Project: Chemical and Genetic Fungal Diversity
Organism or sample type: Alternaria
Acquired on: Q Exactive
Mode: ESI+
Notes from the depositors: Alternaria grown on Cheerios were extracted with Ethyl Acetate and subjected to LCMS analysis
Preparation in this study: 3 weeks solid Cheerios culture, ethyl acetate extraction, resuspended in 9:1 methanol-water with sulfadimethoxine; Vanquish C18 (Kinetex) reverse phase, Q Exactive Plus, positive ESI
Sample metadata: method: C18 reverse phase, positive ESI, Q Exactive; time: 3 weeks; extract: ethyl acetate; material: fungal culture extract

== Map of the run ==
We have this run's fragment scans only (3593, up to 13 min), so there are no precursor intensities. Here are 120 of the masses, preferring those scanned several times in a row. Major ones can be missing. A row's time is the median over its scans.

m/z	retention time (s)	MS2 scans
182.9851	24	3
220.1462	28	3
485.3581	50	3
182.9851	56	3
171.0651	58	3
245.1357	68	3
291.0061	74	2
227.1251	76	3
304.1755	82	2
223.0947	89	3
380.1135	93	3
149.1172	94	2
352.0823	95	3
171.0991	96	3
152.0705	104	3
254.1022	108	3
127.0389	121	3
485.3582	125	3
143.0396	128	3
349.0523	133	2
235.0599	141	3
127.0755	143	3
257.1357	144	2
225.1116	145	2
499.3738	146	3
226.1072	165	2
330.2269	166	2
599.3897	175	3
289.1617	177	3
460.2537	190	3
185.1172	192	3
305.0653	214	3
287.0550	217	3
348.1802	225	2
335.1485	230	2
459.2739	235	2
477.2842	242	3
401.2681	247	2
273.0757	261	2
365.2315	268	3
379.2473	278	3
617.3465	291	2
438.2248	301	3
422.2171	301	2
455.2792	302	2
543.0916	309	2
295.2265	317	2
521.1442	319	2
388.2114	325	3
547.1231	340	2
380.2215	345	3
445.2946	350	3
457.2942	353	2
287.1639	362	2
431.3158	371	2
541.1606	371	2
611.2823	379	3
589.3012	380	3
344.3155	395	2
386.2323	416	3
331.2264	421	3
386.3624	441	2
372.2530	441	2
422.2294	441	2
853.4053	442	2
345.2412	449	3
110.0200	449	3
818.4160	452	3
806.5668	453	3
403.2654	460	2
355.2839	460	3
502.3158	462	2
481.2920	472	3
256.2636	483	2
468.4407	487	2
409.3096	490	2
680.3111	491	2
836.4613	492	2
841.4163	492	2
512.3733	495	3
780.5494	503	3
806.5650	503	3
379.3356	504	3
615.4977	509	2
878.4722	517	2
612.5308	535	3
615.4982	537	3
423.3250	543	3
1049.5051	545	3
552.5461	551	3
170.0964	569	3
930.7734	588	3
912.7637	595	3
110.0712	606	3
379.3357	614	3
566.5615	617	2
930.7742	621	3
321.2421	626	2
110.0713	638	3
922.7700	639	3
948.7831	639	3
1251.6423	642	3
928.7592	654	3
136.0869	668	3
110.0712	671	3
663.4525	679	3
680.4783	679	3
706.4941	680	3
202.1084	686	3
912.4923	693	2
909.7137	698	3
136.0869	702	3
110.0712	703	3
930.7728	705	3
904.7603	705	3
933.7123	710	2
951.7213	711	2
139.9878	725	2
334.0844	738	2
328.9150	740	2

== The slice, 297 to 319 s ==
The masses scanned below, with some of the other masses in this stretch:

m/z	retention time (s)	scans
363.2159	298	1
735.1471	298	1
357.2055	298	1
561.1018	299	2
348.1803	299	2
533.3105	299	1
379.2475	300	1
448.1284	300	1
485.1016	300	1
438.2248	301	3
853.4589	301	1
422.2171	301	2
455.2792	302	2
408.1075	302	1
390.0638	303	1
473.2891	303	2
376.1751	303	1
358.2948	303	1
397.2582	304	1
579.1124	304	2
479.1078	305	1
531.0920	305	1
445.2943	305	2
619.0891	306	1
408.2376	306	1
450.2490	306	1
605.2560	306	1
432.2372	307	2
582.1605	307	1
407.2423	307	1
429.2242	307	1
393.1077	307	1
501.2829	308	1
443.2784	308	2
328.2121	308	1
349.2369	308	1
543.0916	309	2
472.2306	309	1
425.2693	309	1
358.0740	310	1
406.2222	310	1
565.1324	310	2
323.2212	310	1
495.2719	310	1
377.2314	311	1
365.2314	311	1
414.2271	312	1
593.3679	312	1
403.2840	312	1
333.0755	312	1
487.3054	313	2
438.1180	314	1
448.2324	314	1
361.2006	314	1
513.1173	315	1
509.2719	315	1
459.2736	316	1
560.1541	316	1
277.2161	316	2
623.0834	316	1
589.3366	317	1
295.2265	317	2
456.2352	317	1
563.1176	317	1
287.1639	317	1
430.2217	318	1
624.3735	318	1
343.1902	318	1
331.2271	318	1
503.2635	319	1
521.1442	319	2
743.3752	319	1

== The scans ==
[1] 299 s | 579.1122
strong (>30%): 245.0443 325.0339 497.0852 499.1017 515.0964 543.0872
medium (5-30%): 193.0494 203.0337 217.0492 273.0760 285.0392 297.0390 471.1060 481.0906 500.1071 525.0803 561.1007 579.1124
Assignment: Ion C29H23O13+, likely [M+H]+ of C29H22O13; structure open.
Peak formulas, by exact mass:
579.1124: precursor
561.1007: C29H21O12+ (loss of H2O)
525.0803: C29H17O10+ (loss of 3 H2O)
515.0964: C28H19O10+ (loss of CH2O2 + H2O)
499.1017: C28H19O9+ (loss of CH4O4)
497.0852: C28H17O9+
481.0906: C28H17O8+
471.1060: C27H19O8+ (loss of C2H4O5)
325.0339: C17H9O7+
297.0390: C16H9O6+
285.0392: C15H9O6+
273.0760: C15H13O5+
245.0443: C13H9O5+
217.0492: C12H9O4+
203.0337: C11H7O4+
193.0494: C10H9O4+

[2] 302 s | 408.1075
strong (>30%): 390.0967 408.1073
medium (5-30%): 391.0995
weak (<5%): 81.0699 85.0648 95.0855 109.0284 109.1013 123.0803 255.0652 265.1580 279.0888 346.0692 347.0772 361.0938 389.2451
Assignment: Ion C22H18NO7+, likely [M+H]+ of C22H17NO7; structure open.
Peak formulas, by exact mass:
408.1073: precursor
390.0967: C22H16NO6+ (loss of H2O)

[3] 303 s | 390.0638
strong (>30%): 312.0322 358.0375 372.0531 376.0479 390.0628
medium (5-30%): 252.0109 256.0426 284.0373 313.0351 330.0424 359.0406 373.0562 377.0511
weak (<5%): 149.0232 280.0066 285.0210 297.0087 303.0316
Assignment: Ion C18H16NO7S+, likely [M+H]+ of C18H15NO7S; structure open.
Peak formulas, by exact mass:
390.0628: precursor
376.0479: C17H14NO7S+ (loss of CH2)
372.0531: C18H14NO6S+ (loss of H2O)
358.0375: C17H12NO6S+ (loss of CH4O)
330.0424: C16H12NO5S+ (loss of C2H4O2)
312.0322: C16H10NO4S+ (loss of C2H6O3)
284.0373: C15H10NO3S+ (loss of C3H6O4)
256.0426: C14H10NO2S+ (loss of C4H6O5)
149.0232: C8H5O3+

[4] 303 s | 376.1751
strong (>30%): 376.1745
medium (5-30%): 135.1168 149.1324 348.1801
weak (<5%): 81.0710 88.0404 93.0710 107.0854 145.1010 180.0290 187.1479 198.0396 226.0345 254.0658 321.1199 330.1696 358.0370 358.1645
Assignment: Ion C20H26NO6+, likely [M+H]+ of C20H25NO6; structure open.
Peak formulas, by exact mass:
376.1745: precursor
358.1645: C20H24NO5+ (loss of H2O)
348.1801: C19H26NO5+ (loss of CO)
330.1696: C19H24NO4+ (loss of CH2O2)
321.1199: C16H19NO6+•
254.0658: C11H12NO6+ (loss of C9H14)
226.0345: C9H8NO6+ (loss of C11H18)
198.0396: C8H8NO5+ (loss of C12H18O)
187.1479: C14H19+ (loss of C6H7NO6)
180.0290: C8H6NO4+ (loss of C12H20O2)
149.1324: C11H17+
145.1010: C11H13+
135.1168: C10H15+
107.0854: C8H11+

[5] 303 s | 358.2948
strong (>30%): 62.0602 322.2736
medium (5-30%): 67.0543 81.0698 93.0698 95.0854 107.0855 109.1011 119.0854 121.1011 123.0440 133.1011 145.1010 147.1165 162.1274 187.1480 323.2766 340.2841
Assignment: Composition C20H40NO4+; not identified further.
Peak formulas, by exact mass:
340.2841: C20H38NO3+ (loss of H2O)
322.2736: C20H36NO2+ (loss of 2 H2O)
187.1480: C14H19+
162.1274: C11H16N+
147.1165: C11H15+
145.1010: C11H13+
133.1011: C10H13+
123.0440: C7H7O2+
121.1011: C9H13+
119.0854: C9H11+
109.1011: C8H13+
107.0855: C8H11+
95.0854: C7H11+
93.0698: C7H9+
81.0698: C6H9+
67.0543: C5H7+
62.0602: C2H8NO+

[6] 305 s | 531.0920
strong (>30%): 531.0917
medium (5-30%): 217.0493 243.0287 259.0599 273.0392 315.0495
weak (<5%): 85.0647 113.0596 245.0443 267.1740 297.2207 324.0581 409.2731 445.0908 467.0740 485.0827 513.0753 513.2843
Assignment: Ion C28H19O11+, likely [M+H]+ of C28H18O11; structure open.
Chance of each structure for C28H18O11 [M+H]+:
dialtenuisol, COc1cc(O)c2c(=O)oc3c(-c4c(O)cc5c(c4O)c(=O)oc4cc(O)cc(C)c45)c(O)c(O)cc3c2c1 (0.22)
Ustilaginoidin B, Cc1cc(=O)c2c(O)c3c(O)cc(O)c(-c4c(O)cc(O)c5c(O)c6c(=O)cc(CO)oc6cc45)c3cc2o1 (0.06)
not listed (0.72)
Peak formulas, by exact mass:
531.0917: precursor
445.0908: C25H17O8+ (loss of C3H2O3)
315.0495: C16H11O7+
273.0392: C14H9O6+
259.0599: C14H11O5+
245.0443: C13H9O5+
243.0287: C13H7O5+
217.0493: C12H9O4+

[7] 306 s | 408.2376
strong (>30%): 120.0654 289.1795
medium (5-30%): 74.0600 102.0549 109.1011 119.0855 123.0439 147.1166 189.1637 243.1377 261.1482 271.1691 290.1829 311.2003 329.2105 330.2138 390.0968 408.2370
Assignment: Ion C22H34NO6+, likely [M+H]+ of C22H33NO6; structure open.
Peak formulas, by exact mass:
408.2370: precursor
329.2105: C21H29O3+ (loss of CH5NO3)
311.2003: C21H27O2+
289.1795: C18H25O3+ (loss of C4H9NO3)
271.1691: C18H23O2+ (loss of C4H11NO4)
261.1482: C16H21O3+ (loss of C6H13NO3)
243.1377: C16H19O2+ (loss of C6H15NO4)
189.1637: C14H21+
147.1166: C11H15+
123.0439: C7H7O2+
120.0654: C4H10NO3+
119.0855: C9H11+
109.1011: C8H13+
102.0549: C4H8NO2+
74.0600: C3H8NO+

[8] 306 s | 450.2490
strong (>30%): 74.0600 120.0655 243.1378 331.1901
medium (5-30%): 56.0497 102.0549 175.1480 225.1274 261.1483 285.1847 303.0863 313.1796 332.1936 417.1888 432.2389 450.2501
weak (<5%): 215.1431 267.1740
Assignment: Ion C24H36NO7+, likely [M+H]+ of C24H35NO7; structure open.
Peak formulas, by exact mass:
450.2501: precursor
432.2389: C24H34NO6+ (loss of H2O)
331.1901: C20H27O4+ (loss of C4H9NO3)
313.1796: C20H25O3+ (loss of C4H11NO4)
285.1847: C19H25O2+ (loss of C5H11NO5)
267.1740: C19H23O+ (loss of C5H13NO6)
261.1483: C16H21O3+ (loss of C8H15NO4)
243.1378: C16H19O2+
225.1274: C16H17O+
215.1431: C15H19O+
175.1480: C13H19+
120.0655: C4H10NO3+
102.0549: C4H8NO2+
74.0600: C3H8NO+
56.0497: C3H6N+

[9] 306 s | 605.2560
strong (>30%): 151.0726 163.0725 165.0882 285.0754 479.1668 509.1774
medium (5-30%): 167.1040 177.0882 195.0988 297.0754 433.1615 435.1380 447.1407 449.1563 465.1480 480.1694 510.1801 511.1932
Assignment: Not annotated.

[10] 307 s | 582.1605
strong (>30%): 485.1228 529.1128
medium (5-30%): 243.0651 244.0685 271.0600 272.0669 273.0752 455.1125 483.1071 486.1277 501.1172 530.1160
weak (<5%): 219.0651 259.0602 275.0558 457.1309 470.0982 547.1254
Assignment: Ion C29H28NO12+, likely [M+NH4]+ of C29H24O12; structure open.
Peak formulas, by exact mass:
529.1128: C29H21O10+ (loss of 2 H2O + NH3)
501.1172: C28H21O9+
485.1228: C28H21O8+
483.1071: C28H19O8+
455.1125: C27H19O7+
273.0752: C15H13O5+
272.0669: C15H12O5+•
271.0600: C15H11O5+
243.0651: C14H11O4+

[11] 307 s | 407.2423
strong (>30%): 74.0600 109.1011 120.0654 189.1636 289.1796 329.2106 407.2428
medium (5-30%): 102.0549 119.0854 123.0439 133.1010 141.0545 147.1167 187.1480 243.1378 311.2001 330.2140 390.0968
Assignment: Ion C23H35O6+, likely [M+H]+ of C23H34O6; structure open.
Peak formulas, by exact mass:
407.2428: precursor
329.2106: C21H29O3+ (loss of C2H6O3)
311.2001: C21H27O2+
289.1796: C18H25O3+ (loss of C5H10O3)
243.1378: C16H19O2+ (loss of C7H16O4)
189.1636: C14H21+
187.1480: C14H19+
147.1167: C11H15+
141.0545: C7H9O3+
133.1010: C10H13+
123.0439: C7H7O2+
119.0854: C9H11+
109.1011: C8H13+

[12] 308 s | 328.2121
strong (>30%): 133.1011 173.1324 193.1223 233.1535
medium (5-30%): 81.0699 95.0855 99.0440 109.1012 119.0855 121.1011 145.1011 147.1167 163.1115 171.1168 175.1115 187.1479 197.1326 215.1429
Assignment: Ion C17H30NO5+, likely [M+NH4]+ of C17H26O5; structure open.
Peak formulas, by exact mass:
233.1535: C15H21O2+
215.1429: C15H19O+
197.1326: C15H17+
193.1223: C12H17O2+ (loss of C5H13NO3)
187.1479: C14H19+
175.1115: C12H15O+
173.1324: C13H17+
171.1168: C13H15+
163.1115: C11H15O+ (loss of C6H15NO4)
147.1167: C11H15+ (loss of C6H15NO5)
145.1011: C11H13+
133.1011: C10H13+ (loss of C7H17NO5)
121.1011: C9H13+
119.0855: C9H11+
109.1012: C8H13+
99.0440: C5H7O2+
95.0855: C7H11+
81.0699: C6H9+

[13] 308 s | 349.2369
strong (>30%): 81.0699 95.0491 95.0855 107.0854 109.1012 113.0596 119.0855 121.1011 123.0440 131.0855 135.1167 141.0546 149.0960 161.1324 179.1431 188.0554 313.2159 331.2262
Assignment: Ion C21H33O4+, likely [M+H]+ of C21H32O4; structure open.
Peak formulas, by exact mass:
331.2262: C21H31O3+ (loss of H2O)
313.2159: C21H29O2+ (loss of 2 H2O)
179.1431: C12H19O+ (loss of C9H14O3)
161.1324: C12H17+ (loss of C9H16O4)
149.0960: C10H13O+
141.0546: C7H9O3+
135.1167: C10H15+
131.0855: C10H11+
123.0440: C7H7O2+
121.1011: C9H13+
119.0855: C9H11+
113.0596: C6H9O2+
109.1012: C8H13+
107.0854: C8H11+
95.0855: C7H11+
95.0491: C6H7O+
81.0699: C6H9+

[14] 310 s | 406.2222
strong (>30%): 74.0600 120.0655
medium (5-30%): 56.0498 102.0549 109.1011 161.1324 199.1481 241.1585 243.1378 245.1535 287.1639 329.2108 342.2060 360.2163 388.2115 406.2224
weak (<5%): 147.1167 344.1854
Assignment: Ion C22H32NO6+, likely [M+H]+ of C22H31NO6; structure open.
Peak formulas, by exact mass:
406.2224: precursor
388.2115: C22H30NO5+ (loss of H2O)
360.2163: C21H30NO4+ (loss of CH2O2)
344.1854: C20H26NO4+ (loss of C2H6O2)
342.2060: C21H28NO3+ (loss of CH2O2 + H2O)
329.2108: C21H29O3+ (loss of CH3NO3)
287.1639: C18H23O3+ (loss of C4H9NO3)
245.1535: C16H21O2+ (loss of C6H11NO4)
243.1378: C16H19O2+ (loss of C6H13NO4)
241.1585: C17H21O+ (loss of C5H11NO5)
199.1481: C15H19+
161.1324: C12H17+
147.1167: C11H15+
120.0655: C4H10NO3+
109.1011: C8H13+
102.0549: C4H8NO2+
74.0600: C3H8NO+
56.0498: C3H6N+

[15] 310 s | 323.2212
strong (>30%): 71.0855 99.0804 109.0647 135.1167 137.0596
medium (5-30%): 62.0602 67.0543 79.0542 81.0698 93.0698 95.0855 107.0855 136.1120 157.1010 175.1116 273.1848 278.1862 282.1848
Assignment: Composition C19H31O4+; not identified further.
Peak formulas, by exact mass:
273.1848: C18H25O2+
175.1116: C12H15O+ (loss of C7H16O3)
157.1010: C12H13+
137.0596: C8H9O2+ (loss of C11H22O2)
135.1167: C10H15+ (loss of C9H16O4)
109.0647: C7H9O+
107.0855: C8H11+
99.0804: C6H11O+
95.0855: C7H11+
93.0698: C7H9+
81.0698: C6H9+
79.0542: C6H7+
71.0855: C5H11+
67.0543: C5H7+

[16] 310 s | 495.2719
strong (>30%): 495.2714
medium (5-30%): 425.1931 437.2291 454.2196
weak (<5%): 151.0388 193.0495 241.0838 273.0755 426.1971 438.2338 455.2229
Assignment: Ion C28H40NaO6+, likely [M+Na]+ of C28H40O6; structure open.
Peak formulas, by exact mass:
495.2714: precursor
437.2291: C25H34NaO5+ (loss of C3H6O)
425.1931: C23H30NaO6+ (loss of C5H10)
273.0755: C15H13O5+
241.0838: C13H14NaO3+
193.0495: C10H9O4+
151.0388: C8H7O3+

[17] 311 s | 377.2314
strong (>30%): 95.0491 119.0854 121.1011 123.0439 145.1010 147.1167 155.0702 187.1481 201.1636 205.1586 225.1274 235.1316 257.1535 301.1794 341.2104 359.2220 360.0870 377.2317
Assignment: Composition C22H33O5+; not identified further.
Peak formulas, by exact mass:
377.2317: precursor
359.2220: C22H31O4+ (loss of H2O)
341.2104: C22H29O3+ (loss of 2 H2O)
301.1794: C19H25O3+ (loss of C3H8O2)
257.1535: C17H21O2+ (loss of C5H12O3)
205.1586: C14H21O+ (loss of C8H12O4)
201.1636: C15H21+ (loss of C7H12O5)
187.1481: C14H19+ (loss of C8H14O5)
155.0702: C8H11O3+
147.1167: C11H15+
145.1010: C11H13+
123.0439: C7H7O2+
121.1011: C9H13+
119.0854: C9H11+
95.0491: C6H7O+

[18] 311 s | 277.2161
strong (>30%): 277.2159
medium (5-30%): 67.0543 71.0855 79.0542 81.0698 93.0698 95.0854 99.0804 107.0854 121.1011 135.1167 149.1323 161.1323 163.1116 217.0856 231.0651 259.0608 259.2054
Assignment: Composition C18H29O2+; not identified further.
Peak formulas, by exact mass:
277.2159: precursor
259.2054: C18H27O+ (loss of H2O)
163.1116: C11H15O+ (loss of C7H14O)
161.1323: C12H17+ (loss of C6H12O2)
149.1323: C11H17+ (loss of C7H12O2)
135.1167: C10H15+ (loss of C8H14O2)
121.1011: C9H13+ (loss of C9H16O2)
107.0854: C8H11+ (loss of C10H18O2)
99.0804: C6H11O+ (loss of C12H18O)
95.0854: C7H11+ (loss of C11H18O2)
93.0698: C7H9+ (loss of C11H20O2)
81.0698: C6H9+ (loss of C12H20O2)
79.0542: C6H7+ (loss of C12H22O2)
71.0855: C5H11+
67.0543: C5H7+

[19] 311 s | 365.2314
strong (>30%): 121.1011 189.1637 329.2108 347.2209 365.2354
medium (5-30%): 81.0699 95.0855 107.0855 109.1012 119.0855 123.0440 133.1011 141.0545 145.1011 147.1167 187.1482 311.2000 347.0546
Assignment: Composition C21H33O5+; not identified further.
Peak formulas, by exact mass:
365.2354: precursor
347.2209: C21H31O4+ (loss of H2O)
329.2108: C21H29O3+ (loss of 2 H2O)
311.2000: C21H27O2+ (loss of 3 H2O)
189.1637: C14H21+ (loss of C7H12O5)
187.1482: C14H19+ (loss of C7H14O5)
147.1167: C11H15+
145.1011: C11H13+
141.0545: C7H9O3+
133.1011: C10H13+
123.0440: C7H7O2+
121.1011: C9H13+
119.0855: C9H11+
109.1012: C8H13+
107.0855: C8H11+
95.0855: C7H11+
81.0699: C6H9+

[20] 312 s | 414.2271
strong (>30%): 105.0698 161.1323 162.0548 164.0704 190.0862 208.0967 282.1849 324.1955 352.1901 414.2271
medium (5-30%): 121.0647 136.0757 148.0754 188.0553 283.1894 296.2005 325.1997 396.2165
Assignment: Composition C24H32NO5+; not identified further.
Peak formulas, by exact mass:
414.2271: precursor
396.2165: C24H30NO4+ (loss of H2O)
352.1901: C22H26NO3+ (loss of C2H6O2)
324.1955: C21H26NO2+ (loss of C3H6O3)
296.2005: C20H26NO+ (loss of C4H6O4)
282.1849: C19H24NO+ (loss of C5H8O4)
208.0967: C11H14NO3+
190.0862: C11H12NO2+
188.0553: C7H10NO5+
164.0704: C9H10NO2+
162.0548: C9H8NO2+
161.1323: C12H17+
148.0754: C9H10NO+
136.0757: C8H10NO+
121.0647: C8H9O+
105.0698: C8H9+

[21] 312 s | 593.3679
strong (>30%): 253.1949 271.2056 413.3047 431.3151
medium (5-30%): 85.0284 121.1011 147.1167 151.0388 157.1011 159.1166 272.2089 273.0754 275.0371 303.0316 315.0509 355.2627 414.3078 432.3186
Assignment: Ion C33H53O9+, likely [M+H]+ of C33H52O9; structure open.
Peak formulas, by exact mass:
431.3151: C27H43O4+ (loss of C6H10O5)
413.3047: C27H41O3+ (loss of C6H12O6)
355.2627: C24H35O2+
273.0754: C15H13O5+
271.2056: C19H27O+
253.1949: C19H25+
159.1166: C12H15+
157.1011: C12H13+
151.0388: C8H7O3+
147.1167: C11H15+
121.1011: C9H13+
85.0284: C4H5O2+

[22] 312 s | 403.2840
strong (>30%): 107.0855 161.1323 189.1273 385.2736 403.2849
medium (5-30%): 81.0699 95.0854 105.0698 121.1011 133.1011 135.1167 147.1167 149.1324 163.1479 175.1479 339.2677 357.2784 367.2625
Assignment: Composition C25H39O4+; not identified further.
Peak formulas, by exact mass:
403.2849: precursor
385.2736: C25H37O3+ (loss of H2O)
367.2625: C25H35O2+ (loss of 2 H2O)
357.2784: C24H37O2+ (loss of CH2O2)
339.2677: C24H35O+ (loss of CH2O2 + H2O)
189.1273: C13H17O+
175.1479: C13H19+
163.1479: C12H19+
161.1323: C12H17+
149.1324: C11H17+
147.1167: C11H15+
135.1167: C10H15+
133.1011: C10H13+
121.1011: C9H13+
107.0855: C8H11+
105.0698: C8H9+
95.0854: C7H11+
81.0699: C6H9+

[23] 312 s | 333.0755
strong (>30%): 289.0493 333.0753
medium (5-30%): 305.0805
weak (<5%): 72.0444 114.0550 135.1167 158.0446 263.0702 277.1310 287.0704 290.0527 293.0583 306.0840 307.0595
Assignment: Composition C20H13O5+; not identified further.
Chance of each structure for C20H12O5 [M+H]+:
1,4,9-trihydroxy-1,2-dihydroperylene-3,10-dione, O=c1ccc2c3c(c4ccc(O)c5c(=O)ccc2c45)C(O)CC(O)=c13 (0.16)
not listed (0.84)
Peak formulas, by exact mass:
333.0753: precursor
305.0805: C19H13O4+ (loss of CO)
263.0702: C17H11O3+ (loss of C3H2O2)

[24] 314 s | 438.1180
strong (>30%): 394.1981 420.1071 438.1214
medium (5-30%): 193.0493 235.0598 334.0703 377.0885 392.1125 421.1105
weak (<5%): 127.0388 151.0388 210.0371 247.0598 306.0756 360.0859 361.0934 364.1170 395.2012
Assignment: Ion C23H20NO8+, likely [M+H]+ of C23H19NO8; structure open.
Peak formulas, by exact mass:
438.1214: precursor
420.1071: C23H18NO7+ (loss of H2O)
392.1125: C22H18NO6+ (loss of CH2O2)
360.0859: C21H14NO5+ (loss of C2H6O3)
334.0703: C19H12NO5+ (loss of C4H8O3)
247.0598: C13H11O5+ (loss of C10H9NO3)
235.0598: C12H11O5+
193.0493: C10H9O4+

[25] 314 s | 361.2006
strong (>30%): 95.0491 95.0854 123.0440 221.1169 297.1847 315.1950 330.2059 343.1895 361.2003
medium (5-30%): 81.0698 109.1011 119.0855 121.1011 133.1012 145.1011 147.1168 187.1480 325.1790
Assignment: Composition C21H29O5+; not identified further. Likely class: Prenol lipids.
Peak formulas, by exact mass:
361.2003: precursor
343.1895: C21H27O4+ (loss of H2O)
325.1790: C21H25O3+ (loss of 2 H2O)
315.1950: C20H27O3+ (loss of CH2O2)
297.1847: C20H25O2+ (loss of CH2O2 + H2O)
221.1169: C13H17O3+ (loss of C8H12O2)
187.1480: C14H19+ (loss of C7H10O5)
147.1168: C11H15+
145.1011: C11H13+
133.1012: C10H13+
123.0440: C7H7O2+
121.1011: C9H13+
119.0855: C9H11+
109.1011: C8H13+
95.0854: C7H11+
95.0491: C6H7O+
81.0698: C6H9+

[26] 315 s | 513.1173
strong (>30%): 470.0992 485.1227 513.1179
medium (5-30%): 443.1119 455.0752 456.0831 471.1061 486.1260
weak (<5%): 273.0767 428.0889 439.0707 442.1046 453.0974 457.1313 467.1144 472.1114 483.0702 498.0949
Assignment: Best ion formula, uncertain: C29H21O9+.
Peak formulas, by exact mass:
513.1179: precursor
485.1227: C28H21O8+ (loss of CO)
483.0702: C27H15O9+ (loss of C2H6)
471.1061: C27H19O8+ (loss of C2H2O)
470.0992: C27H18O8+•
456.0831: C26H16O8+•
455.0752: C26H15O8+ (loss of C3H6O)
453.0974: C27H17O7+ (loss of C2H4O2)
443.1119: C26H19O7+ (loss of C3H2O2)

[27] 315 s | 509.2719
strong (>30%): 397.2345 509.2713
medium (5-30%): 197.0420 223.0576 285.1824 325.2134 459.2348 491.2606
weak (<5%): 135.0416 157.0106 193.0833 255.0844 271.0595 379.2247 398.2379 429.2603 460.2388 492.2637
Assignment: Ion C25H42NaO9+, likely [M+Na]+ of C25H42O9; structure open.
Peak formulas, by exact mass:
509.2713: precursor
491.2606: C25H40NaO8+ (loss of H2O)
429.2603: C24H38NaO5+ (loss of CH4O4)
325.2134: C20H30NaO2+ (loss of C5H12O7)
285.1824: C17H26NaO2+
255.0844: C10H16NaO6+
223.0576: C9H12NaO5+
197.0420: C7H10NaO5+
193.0833: C9H14NaO3+
157.0106: C4H6NaO5+
135.0416: C6H8NaO2+

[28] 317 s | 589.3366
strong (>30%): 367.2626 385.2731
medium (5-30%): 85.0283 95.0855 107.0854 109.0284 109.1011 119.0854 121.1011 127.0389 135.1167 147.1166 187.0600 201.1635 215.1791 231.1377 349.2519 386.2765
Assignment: Composition C33H49O9+; not identified further.
Peak formulas, by exact mass:
385.2731: C25H37O3+
367.2626: C25H35O2+
349.2519: C25H33O+
231.1377: C15H19O2+
215.1791: C16H23+
201.1635: C15H21+
187.0600: C8H11O5+
147.1166: C11H15+
135.1167: C10H15+
127.0389: C6H7O3+
121.1011: C9H13+
119.0854: C9H11+
109.1011: C8H13+
109.0284: C6H5O2+
107.0854: C8H11+
95.0855: C7H11+
85.0283: C4H5O2+

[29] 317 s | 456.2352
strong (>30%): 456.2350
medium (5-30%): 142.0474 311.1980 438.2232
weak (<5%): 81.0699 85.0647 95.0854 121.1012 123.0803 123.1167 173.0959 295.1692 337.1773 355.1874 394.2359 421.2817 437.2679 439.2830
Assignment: Ion C24H35NNaO6+, likely [M+Na]+ of C24H35NO6; structure open.
Peak formulas, by exact mass:
456.2350: precursor
394.2359: C23H33NNaO3+ (loss of CH2O3)
355.1874: C20H28NaO4+ (loss of C4H7NO2)
337.1773: C20H26NaO3+ (loss of C4H9NO3)
311.1980: C19H28NaO2+ (loss of C5H7NO4)
295.1692: C20H23O2+
173.0959: C12H13O+
142.0474: C4H9NNaO3+
123.1167: C9H15+
123.0803: C8H11O+
121.1012: C9H13+
95.0854: C7H11+
85.0647: C5H9O+
81.0699: C6H9+

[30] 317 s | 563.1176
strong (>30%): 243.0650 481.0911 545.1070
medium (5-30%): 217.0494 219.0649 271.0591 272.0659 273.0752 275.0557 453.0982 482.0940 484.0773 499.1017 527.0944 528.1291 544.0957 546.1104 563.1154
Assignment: Ion C29H23O12+, likely [M+H]+ of C29H22O12; structure open.
Peak formulas, by exact mass:
563.1154: precursor
545.1070: C29H21O11+ (loss of H2O)
499.1017: C28H19O9+ (loss of CH2O2 + H2O)
484.0773: C27H16O9+•
481.0911: C28H17O8+
275.0557: C14H11O6+
273.0752: C15H13O5+
271.0591: C15H11O5+
243.0650: C14H11O4+
219.0649: C12H11O4+
217.0494: C12H9O4+

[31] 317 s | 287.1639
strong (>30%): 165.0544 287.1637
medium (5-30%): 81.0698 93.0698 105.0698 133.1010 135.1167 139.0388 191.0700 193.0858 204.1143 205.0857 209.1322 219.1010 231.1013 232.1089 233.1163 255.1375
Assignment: Composition C18H23O3+; not identified further.
Peak formulas, by exact mass:
287.1637: precursor
255.1375: C17H19O2+ (loss of CH4O)
233.1163: C14H17O3+ (loss of C4H6)
232.1089: C14H16O3+•
231.1013: C14H15O3+ (loss of C4H8)
219.1010: C13H15O3+ (loss of C5H8)
209.1322: C16H17+ (loss of C2H6O3)
205.0857: C12H13O3+ (loss of C6H10)
193.0858: C11H13O3+ (loss of C7H10)
191.0700: C11H11O3+ (loss of C7H12)
165.0544: C9H9O3+ (loss of C9H14)
139.0388: C7H7O3+ (loss of C11H16)
135.1167: C10H15+ (loss of C8H8O3)
133.1010: C10H13+ (loss of C8H10O3)
105.0698: C8H9+ (loss of C10H14O3)
93.0698: C7H9+ (loss of C11H14O3)
81.0698: C6H9+

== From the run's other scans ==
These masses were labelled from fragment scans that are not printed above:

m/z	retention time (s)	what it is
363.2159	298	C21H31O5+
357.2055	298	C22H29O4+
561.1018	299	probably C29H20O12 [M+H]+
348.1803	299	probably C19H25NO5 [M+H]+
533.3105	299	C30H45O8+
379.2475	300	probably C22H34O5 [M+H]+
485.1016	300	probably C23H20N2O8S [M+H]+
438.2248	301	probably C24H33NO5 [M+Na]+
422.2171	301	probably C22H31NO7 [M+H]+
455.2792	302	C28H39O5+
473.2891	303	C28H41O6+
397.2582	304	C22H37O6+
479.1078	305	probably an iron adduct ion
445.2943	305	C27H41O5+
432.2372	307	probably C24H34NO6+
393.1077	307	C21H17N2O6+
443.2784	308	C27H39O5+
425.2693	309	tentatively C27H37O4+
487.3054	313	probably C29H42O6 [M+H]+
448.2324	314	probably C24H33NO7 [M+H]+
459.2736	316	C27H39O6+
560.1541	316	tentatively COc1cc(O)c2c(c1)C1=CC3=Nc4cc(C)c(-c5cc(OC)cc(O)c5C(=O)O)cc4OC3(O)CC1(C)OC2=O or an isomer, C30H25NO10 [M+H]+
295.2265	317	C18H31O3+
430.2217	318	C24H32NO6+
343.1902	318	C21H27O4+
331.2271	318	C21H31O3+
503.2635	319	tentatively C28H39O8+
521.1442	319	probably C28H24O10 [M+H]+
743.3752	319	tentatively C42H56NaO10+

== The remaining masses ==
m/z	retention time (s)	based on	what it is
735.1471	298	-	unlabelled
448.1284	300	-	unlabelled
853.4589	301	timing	probably [2M+Na]+ of the molecule that gives 438.2248 (C24H33NO5)
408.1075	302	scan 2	probably C22H17NO7 [M+H]+
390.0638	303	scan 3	probably C18H15NO7S [M+H]+
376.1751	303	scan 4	probably C20H25NO6 [M+H]+
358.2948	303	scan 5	C20H40NO4+
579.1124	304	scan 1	probably C29H22O13 [M+H]+
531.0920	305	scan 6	probably C28H18O11 [M+H]+
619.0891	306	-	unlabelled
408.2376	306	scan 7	probably C22H33NO6 [M+H]+
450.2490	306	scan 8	probably C24H35NO7 [M+H]+
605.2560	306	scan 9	unlabelled
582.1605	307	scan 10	probably C29H24O12 [M+NH4]+
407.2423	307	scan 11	probably C23H34O6 [M+H]+
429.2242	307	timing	probably [M+Na]+ of the molecule that gives 407.2423 (C23H34O6)
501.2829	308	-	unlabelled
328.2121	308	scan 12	probably C17H26O5 [M+NH4]+
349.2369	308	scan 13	probably C21H32O4 [M+H]+
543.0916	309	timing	probably [M+H-2H2O]+ of the molecule that gives 579.1124 (C29H22O13)
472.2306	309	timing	probably [M+Na]+ of the molecule that gives 450.2490 (C24H35NO7)
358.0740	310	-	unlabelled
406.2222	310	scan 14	probably C22H31NO6 [M+H]+
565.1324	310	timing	probably [M+H]+ of the molecule that gives 582.1605 (C29H24O12)
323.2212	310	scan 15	C19H31O4+
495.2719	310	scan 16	probably C28H40O6 [M+Na]+
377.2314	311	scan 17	C22H33O5+
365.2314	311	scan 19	C21H33O5+
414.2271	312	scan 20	C24H32NO5+
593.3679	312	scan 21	probably C33H52O9 [M+H]+
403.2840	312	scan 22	C25H39O4+
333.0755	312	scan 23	C20H13O5+
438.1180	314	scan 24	probably C23H19NO8 [M+H]+
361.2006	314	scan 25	C21H29O5+
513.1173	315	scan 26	tentatively C29H21O9+
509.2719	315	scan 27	probably C25H42O9 [M+Na]+
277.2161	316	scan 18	C18H29O2+
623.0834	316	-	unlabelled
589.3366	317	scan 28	C33H49O9+
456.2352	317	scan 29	probably C24H35NO6 [M+Na]+
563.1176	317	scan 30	probably C29H22O12 [M+H]+
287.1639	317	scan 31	C18H23O3+
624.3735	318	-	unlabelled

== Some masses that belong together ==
- At 301 s, 2 masses probably come from one molecule, C24H33NO5: 438.2248 [M+Na]+ and 853.4589 [2M+Na]+.
- At 304 s, 2 masses probably come from one molecule, C29H22O13: 579.1124 [M+H]+ and 543.0916 [M+H-2H2O]+.
- At 306 s, 2 masses probably come from one molecule, C24H35NO7: 450.2490 [M+H]+ and 472.2306 [M+Na]+.
- At 307 s, 2 masses probably come from one molecule, C29H24O12: 582.1605 [M+NH4]+ and 565.1324 [M+H]+.
- At 307 s, 2 masses probably come from one molecule, C23H34O6: 407.2423 [M+H]+ and 429.2242 [M+Na]+.